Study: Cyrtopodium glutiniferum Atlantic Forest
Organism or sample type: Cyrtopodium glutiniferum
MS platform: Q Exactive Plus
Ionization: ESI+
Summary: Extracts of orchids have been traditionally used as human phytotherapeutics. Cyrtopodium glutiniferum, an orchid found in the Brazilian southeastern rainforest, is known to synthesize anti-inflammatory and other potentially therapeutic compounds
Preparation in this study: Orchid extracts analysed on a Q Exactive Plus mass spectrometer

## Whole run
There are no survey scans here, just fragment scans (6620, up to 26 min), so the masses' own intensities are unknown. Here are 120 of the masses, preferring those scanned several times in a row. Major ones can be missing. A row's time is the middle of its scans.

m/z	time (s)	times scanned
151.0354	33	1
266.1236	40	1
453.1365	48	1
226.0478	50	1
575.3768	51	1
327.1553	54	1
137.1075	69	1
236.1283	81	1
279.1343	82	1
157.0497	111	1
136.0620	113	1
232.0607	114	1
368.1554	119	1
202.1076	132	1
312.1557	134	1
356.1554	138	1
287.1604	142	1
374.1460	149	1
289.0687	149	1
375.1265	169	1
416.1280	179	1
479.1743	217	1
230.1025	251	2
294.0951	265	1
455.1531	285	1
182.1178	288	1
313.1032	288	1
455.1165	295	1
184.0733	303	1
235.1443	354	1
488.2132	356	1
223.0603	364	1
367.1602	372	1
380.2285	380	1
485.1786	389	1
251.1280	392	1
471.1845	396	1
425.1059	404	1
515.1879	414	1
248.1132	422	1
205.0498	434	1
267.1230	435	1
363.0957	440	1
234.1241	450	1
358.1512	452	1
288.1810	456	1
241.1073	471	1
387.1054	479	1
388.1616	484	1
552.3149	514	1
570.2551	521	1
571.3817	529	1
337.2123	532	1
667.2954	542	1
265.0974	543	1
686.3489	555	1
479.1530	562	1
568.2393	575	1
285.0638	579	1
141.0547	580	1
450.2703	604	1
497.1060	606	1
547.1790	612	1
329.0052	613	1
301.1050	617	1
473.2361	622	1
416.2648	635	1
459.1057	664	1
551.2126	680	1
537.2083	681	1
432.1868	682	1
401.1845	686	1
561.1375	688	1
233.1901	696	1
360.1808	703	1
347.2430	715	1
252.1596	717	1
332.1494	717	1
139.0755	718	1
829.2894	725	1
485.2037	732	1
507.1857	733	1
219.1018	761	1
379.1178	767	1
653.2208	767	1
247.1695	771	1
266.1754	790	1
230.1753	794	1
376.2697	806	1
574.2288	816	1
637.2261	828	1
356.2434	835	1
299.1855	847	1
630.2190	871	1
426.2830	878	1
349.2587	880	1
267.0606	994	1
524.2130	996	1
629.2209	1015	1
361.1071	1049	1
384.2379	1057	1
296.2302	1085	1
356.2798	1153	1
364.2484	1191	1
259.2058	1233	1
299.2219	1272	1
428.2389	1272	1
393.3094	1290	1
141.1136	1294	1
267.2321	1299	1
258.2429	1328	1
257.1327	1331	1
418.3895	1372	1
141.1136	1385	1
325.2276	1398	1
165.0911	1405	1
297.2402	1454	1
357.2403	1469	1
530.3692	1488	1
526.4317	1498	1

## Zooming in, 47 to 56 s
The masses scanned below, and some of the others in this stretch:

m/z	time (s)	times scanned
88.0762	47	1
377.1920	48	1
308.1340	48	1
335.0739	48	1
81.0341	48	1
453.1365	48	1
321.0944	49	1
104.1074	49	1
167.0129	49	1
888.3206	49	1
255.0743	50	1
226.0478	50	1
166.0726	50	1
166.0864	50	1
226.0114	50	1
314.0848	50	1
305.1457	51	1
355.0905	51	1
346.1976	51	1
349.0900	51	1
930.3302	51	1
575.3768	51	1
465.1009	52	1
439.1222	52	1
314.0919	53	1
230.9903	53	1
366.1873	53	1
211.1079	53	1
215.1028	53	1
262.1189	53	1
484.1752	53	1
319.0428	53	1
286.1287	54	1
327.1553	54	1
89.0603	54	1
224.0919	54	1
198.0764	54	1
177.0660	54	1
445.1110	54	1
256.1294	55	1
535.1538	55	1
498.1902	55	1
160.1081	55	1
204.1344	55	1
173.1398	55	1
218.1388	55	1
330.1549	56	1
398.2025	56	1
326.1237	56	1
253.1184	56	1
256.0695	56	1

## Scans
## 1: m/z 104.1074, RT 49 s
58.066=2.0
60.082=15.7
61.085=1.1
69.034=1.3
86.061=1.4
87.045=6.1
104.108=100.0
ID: Tentatively Choline, C[N+](C)(C)CCO or a related isomer (C5H14NO, [M]+).
Structure candidates for C5H14NO [M]+, most likely first: Choline, C[N+](C)(C)CCO: 0.46; none of these: 0.54
Peaks: 104.108 = C5H14NO+ (precursor); 60.082 = C3H10N+ loss of C2H4O; 58.066 = C3H8N+ loss of C2H6O

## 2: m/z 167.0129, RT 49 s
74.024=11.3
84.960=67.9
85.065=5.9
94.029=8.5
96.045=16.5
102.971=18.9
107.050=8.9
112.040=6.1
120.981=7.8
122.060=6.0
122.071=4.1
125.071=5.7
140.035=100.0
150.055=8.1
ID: Small ions: 94.029 C5H4NO+, 74.024 C2H4NO2+.

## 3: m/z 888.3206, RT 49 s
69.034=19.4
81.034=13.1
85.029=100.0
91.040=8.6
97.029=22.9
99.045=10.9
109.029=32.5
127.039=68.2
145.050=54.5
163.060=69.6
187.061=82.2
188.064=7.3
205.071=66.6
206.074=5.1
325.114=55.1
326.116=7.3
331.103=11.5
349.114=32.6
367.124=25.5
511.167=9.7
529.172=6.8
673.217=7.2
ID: C32H58NO27+; most likely C32H54O27 as [M+NH4]+. No structure assigned.
Peaks: 511.167 = C20H31O15+; 367.124 = C14H23O11+; 349.114 = C14H21O10+; 331.103 = C14H19O9+; 325.114 = C12H21O10+; 205.071 = C8H13O6+; 187.061 = C8H11O5+; 163.060 = C6H11O5+; 145.050 = C6H9O4+; 127.039 = C6H7O3+; 109.029 = C6H5O2+; 99.045 = C5H7O2+; 97.029 = C5H5O2+; 91.040 = C3H7O3+; 85.029 = C4H5O2+; 81.034 = C5H5O+; 69.034 = C4H5O+

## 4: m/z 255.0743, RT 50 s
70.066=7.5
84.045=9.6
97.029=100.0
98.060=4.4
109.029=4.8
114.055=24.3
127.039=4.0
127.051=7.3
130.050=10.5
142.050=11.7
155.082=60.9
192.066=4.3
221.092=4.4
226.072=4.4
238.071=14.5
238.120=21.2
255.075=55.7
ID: Tentative composition C9H16KN2O4+. Another ion of the same compound would help confirm this.
Peaks: 255.075 = C9H16KN2O4+ (precursor); 155.082 = C7H11N2O2+ loss of C2H5KO2; 142.050 = C6H8NO3+; 130.050 = C5H8NO3+; 127.051 = C5H7N2O2+; 127.039 = C6H7O3+; 114.055 = C5H8NO2+; 109.029 = C6H5O2+; 98.060 = C5H8NO+; 97.029 = C5H5O2+; 84.045 = C4H6NO+; 70.066 = C4H8N+

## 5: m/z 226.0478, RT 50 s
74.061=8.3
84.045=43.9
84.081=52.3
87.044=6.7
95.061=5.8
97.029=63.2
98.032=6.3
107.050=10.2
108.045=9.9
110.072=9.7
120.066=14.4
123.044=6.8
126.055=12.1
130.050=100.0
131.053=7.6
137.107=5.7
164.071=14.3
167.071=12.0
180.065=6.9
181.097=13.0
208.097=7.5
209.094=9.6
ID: Small ions: 130.050 C5H8NO3+, 126.055 C6H8NO2+, 123.044 C7H7O2+, 120.066 C4H10NO3+, 110.072 C5H8N3+, 108.045 C6H6NO+, 107.050 C7H7O+, 97.029 C5H5O2+, 95.061 C5H7N2+, 87.044 C4H7O2+, 84.081 C5H10N+, 84.045 C4H6NO+. Ranked ion formulas (unconfirmed): C6H13NO6P+, score 0.49; C7H13ClNO5+, score 0.11.

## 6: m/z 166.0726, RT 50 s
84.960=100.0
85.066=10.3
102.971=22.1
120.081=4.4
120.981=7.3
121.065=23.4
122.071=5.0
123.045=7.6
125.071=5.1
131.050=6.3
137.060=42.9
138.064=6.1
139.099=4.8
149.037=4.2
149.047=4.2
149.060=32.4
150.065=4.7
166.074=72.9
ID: Tentative composition C6H8N5O+. The call may need more than this one scan. Much of the strong signal is not assigned to this ion.

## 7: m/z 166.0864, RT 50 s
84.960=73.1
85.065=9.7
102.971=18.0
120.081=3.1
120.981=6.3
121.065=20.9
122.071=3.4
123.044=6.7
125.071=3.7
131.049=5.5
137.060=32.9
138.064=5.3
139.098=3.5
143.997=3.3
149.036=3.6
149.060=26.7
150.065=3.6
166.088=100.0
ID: Ion formula C9H12NO2+; adduct and structure open.

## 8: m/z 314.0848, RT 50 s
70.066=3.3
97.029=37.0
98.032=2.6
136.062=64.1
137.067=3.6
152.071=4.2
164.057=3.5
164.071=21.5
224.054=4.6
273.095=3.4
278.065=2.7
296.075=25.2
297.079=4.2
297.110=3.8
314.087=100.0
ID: Tentative composition C11H17NNaO8+.
Peaks: 314.087 = C11H17NNaO8+ (precursor); 296.075 = C11H15NNaO7+ loss of H2O; 224.054 = C8H11NNaO5+ loss of C3H6O3; 164.071 = C9H10NO2+; 152.071 = C8H10NO2+; 97.029 = C5H5O2+; 70.066 = C4H8N+

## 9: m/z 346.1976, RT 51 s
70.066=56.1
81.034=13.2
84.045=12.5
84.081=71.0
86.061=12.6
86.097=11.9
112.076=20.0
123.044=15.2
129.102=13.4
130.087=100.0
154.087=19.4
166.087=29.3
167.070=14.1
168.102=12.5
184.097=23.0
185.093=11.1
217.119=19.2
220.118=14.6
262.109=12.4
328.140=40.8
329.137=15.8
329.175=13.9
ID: Tentative composition C15H28N3O6+.
Structure candidates for C15H27N3O6 [M+H]+, most likely first: O=C(O)CCN1CCN(CCC(=O)O)CCN(CCC(=O)O)CC1: 0.19; none of these: 0.81
Peaks: 220.118 = C9H18NO5+; 217.119 = C9H17N2O4+; 185.093 = C8H13N2O3+; 184.097 = C9H14NO3+; 168.102 = C9H14NO2+; 167.070 = C9H11O3+; 166.087 = C9H12NO2+; 154.087 = C8H12NO2+; 130.087 = C6H12NO2+; 129.102 = C6H13N2O+; 123.044 = C7H7O2+; 112.076 = C6H10NO+; 86.097 = C5H12N+; 86.061 = C4H8NO+; 84.081 = C5H10N+; 84.045 = C4H6NO+; 81.034 = C5H5O+; 70.066 = C4H8N+

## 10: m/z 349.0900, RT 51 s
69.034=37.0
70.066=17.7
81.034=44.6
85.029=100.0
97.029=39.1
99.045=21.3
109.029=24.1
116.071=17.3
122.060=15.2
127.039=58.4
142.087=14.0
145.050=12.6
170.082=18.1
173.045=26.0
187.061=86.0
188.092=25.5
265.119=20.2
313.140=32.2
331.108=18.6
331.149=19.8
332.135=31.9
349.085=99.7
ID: Small ions: 173.045 C7H9O5+, 170.082 C8H12NO3+, 145.050 C6H9O4+, 142.087 C7H12NO2+, 127.039 C6H7O3+, 122.060 C7H8NO+, 116.071 C5H10NO2+, 109.029 C6H5O2+, 99.045 C5H7O2+, 97.029 C5H5O2+, 85.029 C4H5O2+, 81.034 C5H5O+.

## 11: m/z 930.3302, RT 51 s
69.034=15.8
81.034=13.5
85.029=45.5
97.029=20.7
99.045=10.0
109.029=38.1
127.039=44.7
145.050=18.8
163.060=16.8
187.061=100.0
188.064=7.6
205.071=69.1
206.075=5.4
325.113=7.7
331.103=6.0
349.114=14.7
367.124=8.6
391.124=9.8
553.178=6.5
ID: C34H60NO28+; most likely C34H56O28 as [M+NH4]+. No structure assigned. Likely class: Organooxygen compounds.
Peaks: 553.178 = C22H33O16+; 391.124 = C16H23O11+; 367.124 = C14H23O11+; 349.114 = C14H21O10+; 331.103 = C14H19O9+; 325.113 = C12H21O10+; 205.071 = C8H13O6+; 187.061 = C8H11O5+; 163.060 = C6H11O5+; 145.050 = C6H9O4+; 127.039 = C6H7O3+; 109.029 = C6H5O2+; 99.045 = C5H7O2+; 97.029 = C5H5O2+; 85.029 = C4H5O2+; 81.034 = C5H5O+; 69.034 = C4H5O+

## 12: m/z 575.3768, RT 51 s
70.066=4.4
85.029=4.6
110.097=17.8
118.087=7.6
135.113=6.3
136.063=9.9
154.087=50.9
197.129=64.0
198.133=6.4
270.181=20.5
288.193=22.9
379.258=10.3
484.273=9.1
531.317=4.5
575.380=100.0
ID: Ranked ion formulas (unconfirmed): C26H51N6O8+, score 0.60. Top candidate: [M+H]+ of C26H50N6O8. If C26H51N6O8+: fragments: 531.317 C23H43N6O8+, 288.193 C13H26N3O4+, 270.181 C13H24N3O3+, 197.129 C10H17N2O2+, 154.087 C8H12NO2+, 136.063 C5H6N5+, 135.113 C5H15N2O2+, 118.087 C5H12NO2+, 110.097 C7H12N+, 85.029 C4H5O2+, 70.066 C4H8N+.

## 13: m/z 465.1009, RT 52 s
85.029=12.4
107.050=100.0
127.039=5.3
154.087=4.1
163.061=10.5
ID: Small ions: 163.061 C6H11O5+, 127.039 C6H7O3+, 107.050 C7H7O+, 85.029 C4H5O2+.

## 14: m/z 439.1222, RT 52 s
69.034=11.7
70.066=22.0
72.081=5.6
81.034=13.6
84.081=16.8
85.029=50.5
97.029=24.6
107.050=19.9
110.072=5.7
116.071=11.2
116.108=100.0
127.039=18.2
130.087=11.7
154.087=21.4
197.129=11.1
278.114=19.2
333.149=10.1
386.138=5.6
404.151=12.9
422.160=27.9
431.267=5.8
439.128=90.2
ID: Small ions: 154.087 C8H12NO2+, 130.087 C6H12NO2+, 127.039 C6H7O3+, 116.108 C6H14NO+, 116.071 C5H10NO2+, 110.072 C5H8N3+, 107.050 C7H7O+, 97.029 C5H5O2+, 85.029 C4H5O2+, 84.081 C5H10N+, 81.034 C5H5O+, 72.081 C4H10N+, 69.034 C4H5O+.

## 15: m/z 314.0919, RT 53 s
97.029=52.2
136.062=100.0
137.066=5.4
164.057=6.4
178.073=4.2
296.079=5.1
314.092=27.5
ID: Putatively 5'-Deoxy-5'-(methylsulfinyl)adenosine (C11H15N5O4S, [M+H]+): CS(=O)CC1OC(n2cnc3c(N)ncnc32)C(O)C1O A positional isomer or stereoisomer could give the same spectrum.
Peaks: 314.092 = C11H16N5O4S+ (precursor); 178.073 = C7H8N5O+; 164.057 = C6H6N5O+; 136.062 = C5H6N5+ protonated adenine; 97.029 = C5H5O2+

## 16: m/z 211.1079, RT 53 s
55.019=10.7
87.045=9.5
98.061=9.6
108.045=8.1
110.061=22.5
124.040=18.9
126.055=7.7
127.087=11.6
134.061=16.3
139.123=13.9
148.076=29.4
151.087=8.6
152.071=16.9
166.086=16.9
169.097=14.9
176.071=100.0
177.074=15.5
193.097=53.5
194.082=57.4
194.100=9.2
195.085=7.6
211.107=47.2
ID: Ion formula C10H15N2O3+; adduct and structure open.
Peaks: 211.107 = C10H15N2O3+ (precursor); 194.082 = C10H12NO3+ loss of NH3; 193.097 = C10H13N2O2+ loss of H2O; 176.071 = C10H10NO2+ loss of H2O + NH3; 169.097 = C8H13N2O2+ loss of C2H2O; 166.086 = C9H12NO2+ loss of CH3NO; 152.071 = C8H10NO2+ loss of C2H5NO; 151.087 = C8H11N2O+ loss of C2H4O2; 148.076 = C9H10NO+ loss of CH5NO2; 139.123 = C8H15N2+ loss of C2O3; 134.061 = C8H8NO+ loss of C2H7NO2; 127.087 = C6H11N2O+ loss of C4H4O2; 126.055 = C6H8NO2+ loss of C4H7NO; 124.040 = C6H6NO2+ loss of C4H9NO; 110.061 = C6H8NO+; 108.045 = C6H6NO+; 98.061 = C5H8NO+; 87.045 = C4H7O2+; 55.019 = C3H3O+

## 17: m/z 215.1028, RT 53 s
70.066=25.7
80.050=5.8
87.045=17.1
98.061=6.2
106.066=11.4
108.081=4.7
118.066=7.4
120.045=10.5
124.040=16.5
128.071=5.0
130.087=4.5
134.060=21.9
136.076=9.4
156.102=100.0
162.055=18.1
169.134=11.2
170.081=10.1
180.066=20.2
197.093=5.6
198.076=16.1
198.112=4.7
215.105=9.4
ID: Ion formula C9H15N2O4+; adduct and structure open.
Peaks: 215.105 = C9H15N2O4+ (precursor); 198.076 = C9H12NO4+ loss of NH3; 197.093 = C9H13N2O3+ loss of H2O; 180.066 = C9H10NO3+ loss of H2O + NH3; 170.081 = C8H12NO3+ loss of CH3NO; 162.055 = C9H8NO2+ loss of 2 H2O + NH3; 156.102 = C8H14NO2+ loss of CHNO2; 136.076 = C8H10NO+ loss of CH5NO3; 134.060 = C8H8NO+; 130.087 = C6H12NO2+ loss of C3H3NO2; 128.071 = C6H10NO2+ loss of C3H5NO2; 124.040 = C6H6NO2+ loss of C3H9NO2; 120.045 = C7H6NO+; 118.066 = C8H8N+; 108.081 = C7H10N+; 106.066 = C7H8N+; 98.061 = C5H8NO+; 87.045 = C4H7O2+; 80.050 = C5H6N+; 70.066 = C4H8N+

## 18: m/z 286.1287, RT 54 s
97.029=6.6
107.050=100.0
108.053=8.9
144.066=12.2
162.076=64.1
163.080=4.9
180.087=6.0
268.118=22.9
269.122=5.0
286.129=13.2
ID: C13H20NO6+; most likely C13H19NO6 as [M+H]+. No structure assigned.
Peaks: 286.129 = C13H20NO6+ (precursor); 268.118 = C13H18NO5+ loss of H2O; 180.087 = C6H14NO5+; 162.076 = C6H12NO4+; 144.066 = C6H10NO3+; 107.050 = C7H7O+; 97.029 = C5H5O2+

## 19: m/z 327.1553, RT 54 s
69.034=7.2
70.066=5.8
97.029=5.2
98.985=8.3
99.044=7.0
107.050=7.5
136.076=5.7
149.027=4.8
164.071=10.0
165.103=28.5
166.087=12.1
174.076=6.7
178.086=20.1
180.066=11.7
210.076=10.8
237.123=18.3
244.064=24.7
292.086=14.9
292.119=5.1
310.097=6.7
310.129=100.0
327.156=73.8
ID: Ion formula C15H23N2O6+; adduct and structure open.
Peaks: 327.156 = C15H23N2O6+ (precursor); 310.129 = C15H20NO6+ loss of NH3; 292.119 = C15H18NO5+ loss of H2O + NH3; 237.123 = C12H17N2O3+ loss of C3H6O3; 210.076 = C10H12NO4+; 180.066 = C9H10NO3+; 178.086 = C10H12NO2+; 174.076 = C7H12NO4+; 166.087 = C9H12NO2+; 165.103 = C9H13N2O+; 164.071 = C9H10NO2+; 136.076 = C8H10NO+; 107.050 = C7H7O+; 99.044 = C5H7O2+; 97.029 = C5H5O2+; 70.066 = C4H8N+; 69.034 = C4H5O+

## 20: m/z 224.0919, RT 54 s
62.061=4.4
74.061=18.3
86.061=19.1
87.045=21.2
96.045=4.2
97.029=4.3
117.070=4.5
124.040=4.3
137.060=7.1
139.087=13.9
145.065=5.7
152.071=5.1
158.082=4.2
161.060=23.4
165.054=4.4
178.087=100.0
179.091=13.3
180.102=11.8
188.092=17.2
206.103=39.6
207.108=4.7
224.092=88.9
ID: Tentatively CC1(C(=O)O)NCCc2cc(O)c(O)cc21 (C11H13NO4, [M+H]+).
Structure candidates for C11H13NO4 [M+H]+, most likely first: CC1(C(=O)O)NCCc2cc(O)c(O)cc21: 0.63; CC1NC(C(=O)O)Cc2cc(O)c(O)cc21: 0.08; 3-(3,4-dihydroxyphenyl)-2-(ethenylamino)propanoic acid, C=CNC(Cc1ccc(O)c(O)c1)C(=O)O: 0.07; none of these: 0.22
Peaks: 224.092 = C11H14NO4+ (precursor); 180.102 = C10H14NO2+ loss of CO2; 178.087 = C10H12NO2+ loss of CH2O2; 161.060 = C10H9O2+ loss of CH5NO2; 158.082 = C7H12NO3+ loss of C4H2O; 152.071 = C8H10NO2+ loss of C3H4O2; 145.065 = C10H9O+ loss of CH5NO3; 137.060 = C8H9O2+ loss of C3H5NO2; 124.040 = C6H6NO2+; 117.070 = C9H9+; 97.029 = C5H5O2+; 96.045 = C5H6NO+; 87.045 = C4H7O2+; 86.061 = C4H8NO+; 74.061 = C3H8NO+; 62.061 = C2H8NO+

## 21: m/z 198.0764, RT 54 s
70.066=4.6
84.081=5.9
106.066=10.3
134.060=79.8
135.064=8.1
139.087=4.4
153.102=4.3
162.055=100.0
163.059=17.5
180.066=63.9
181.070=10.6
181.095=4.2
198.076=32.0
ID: Ion formula C9H12NO4+; adduct and structure open.
Peaks: 198.076 = C9H12NO4+ (precursor); 180.066 = C9H10NO3+ loss of H2O; 162.055 = C9H8NO2+ loss of 2 H2O; 134.060 = C8H8NO+ loss of CH2O2 + H2O; 106.066 = C7H8N+ loss of C2H4O4; 84.081 = C5H10N+; 70.066 = C4H8N+

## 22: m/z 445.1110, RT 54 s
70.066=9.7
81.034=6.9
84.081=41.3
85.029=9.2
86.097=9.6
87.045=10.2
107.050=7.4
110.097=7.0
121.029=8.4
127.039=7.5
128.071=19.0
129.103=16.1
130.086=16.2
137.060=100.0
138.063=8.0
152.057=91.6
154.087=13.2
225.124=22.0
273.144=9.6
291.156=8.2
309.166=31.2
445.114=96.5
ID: Small ions: 154.087 C8H12NO2+, 130.086 C6H12NO2+, 129.103 C6H13N2O+, 128.071 C6H10NO2+, 127.039 C6H7O3+, 110.097 C7H12N+, 107.050 C7H7O+, 87.045 C4H7O2+, 86.097 C5H12N+, 85.029 C4H5O2+, 84.081 C5H10N+, 81.034 C5H5O+, 70.066 C4H8N+.

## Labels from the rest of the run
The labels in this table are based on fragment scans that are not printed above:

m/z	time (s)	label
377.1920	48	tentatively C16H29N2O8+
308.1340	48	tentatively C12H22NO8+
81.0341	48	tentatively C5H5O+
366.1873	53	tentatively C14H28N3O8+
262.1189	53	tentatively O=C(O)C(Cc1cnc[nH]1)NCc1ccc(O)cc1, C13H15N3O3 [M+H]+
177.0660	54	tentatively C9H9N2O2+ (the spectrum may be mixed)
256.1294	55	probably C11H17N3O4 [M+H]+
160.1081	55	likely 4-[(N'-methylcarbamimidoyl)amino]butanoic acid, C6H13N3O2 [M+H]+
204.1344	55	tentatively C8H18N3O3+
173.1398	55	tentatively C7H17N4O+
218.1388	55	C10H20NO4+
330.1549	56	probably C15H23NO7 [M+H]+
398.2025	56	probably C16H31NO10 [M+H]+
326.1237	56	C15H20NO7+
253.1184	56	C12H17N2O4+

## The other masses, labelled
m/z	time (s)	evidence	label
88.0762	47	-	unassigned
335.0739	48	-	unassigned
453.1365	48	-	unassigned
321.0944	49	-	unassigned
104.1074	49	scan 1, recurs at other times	tentatively Choline or an isomer, C5H14NO [M]+ (perhaps background, or a peak's tail)
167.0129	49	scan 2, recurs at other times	unassigned (perhaps background, or a peak's tail)
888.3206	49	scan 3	probably C32H54O27 [M+NH4]+
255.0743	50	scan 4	tentatively C9H16KN2O4+
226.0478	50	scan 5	unassigned
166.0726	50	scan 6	tentatively C6H8N5O+ (the spectrum may be mixed)
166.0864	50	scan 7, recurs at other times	probably C9H12NO2+ (perhaps background, or a peak's tail)
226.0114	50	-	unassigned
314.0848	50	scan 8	tentatively C11H17NNaO8+
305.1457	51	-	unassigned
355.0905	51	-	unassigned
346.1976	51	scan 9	tentatively C15H28N3O6+
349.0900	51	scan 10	unassigned
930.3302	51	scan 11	probably C34H56O28 [M+NH4]+
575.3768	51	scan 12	unassigned
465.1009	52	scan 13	unassigned
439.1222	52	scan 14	unassigned
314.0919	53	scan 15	putatively 5'-Deoxy-5'-(methylsulfinyl)adenosine, C11H15N5O4S [M+H]+
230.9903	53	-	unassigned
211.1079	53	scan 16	C10H15N2O3+
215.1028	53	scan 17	C9H15N2O4+
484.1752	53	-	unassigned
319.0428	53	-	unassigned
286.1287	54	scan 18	probably C13H19NO6 [M+H]+
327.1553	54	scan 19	C15H23N2O6+
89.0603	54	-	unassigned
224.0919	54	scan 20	tentatively CC1(C(=O)O)NCCc2cc(O)c(O)cc21, C11H13NO4 [M+H]+
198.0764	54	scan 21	C9H12NO4+
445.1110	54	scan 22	unassigned
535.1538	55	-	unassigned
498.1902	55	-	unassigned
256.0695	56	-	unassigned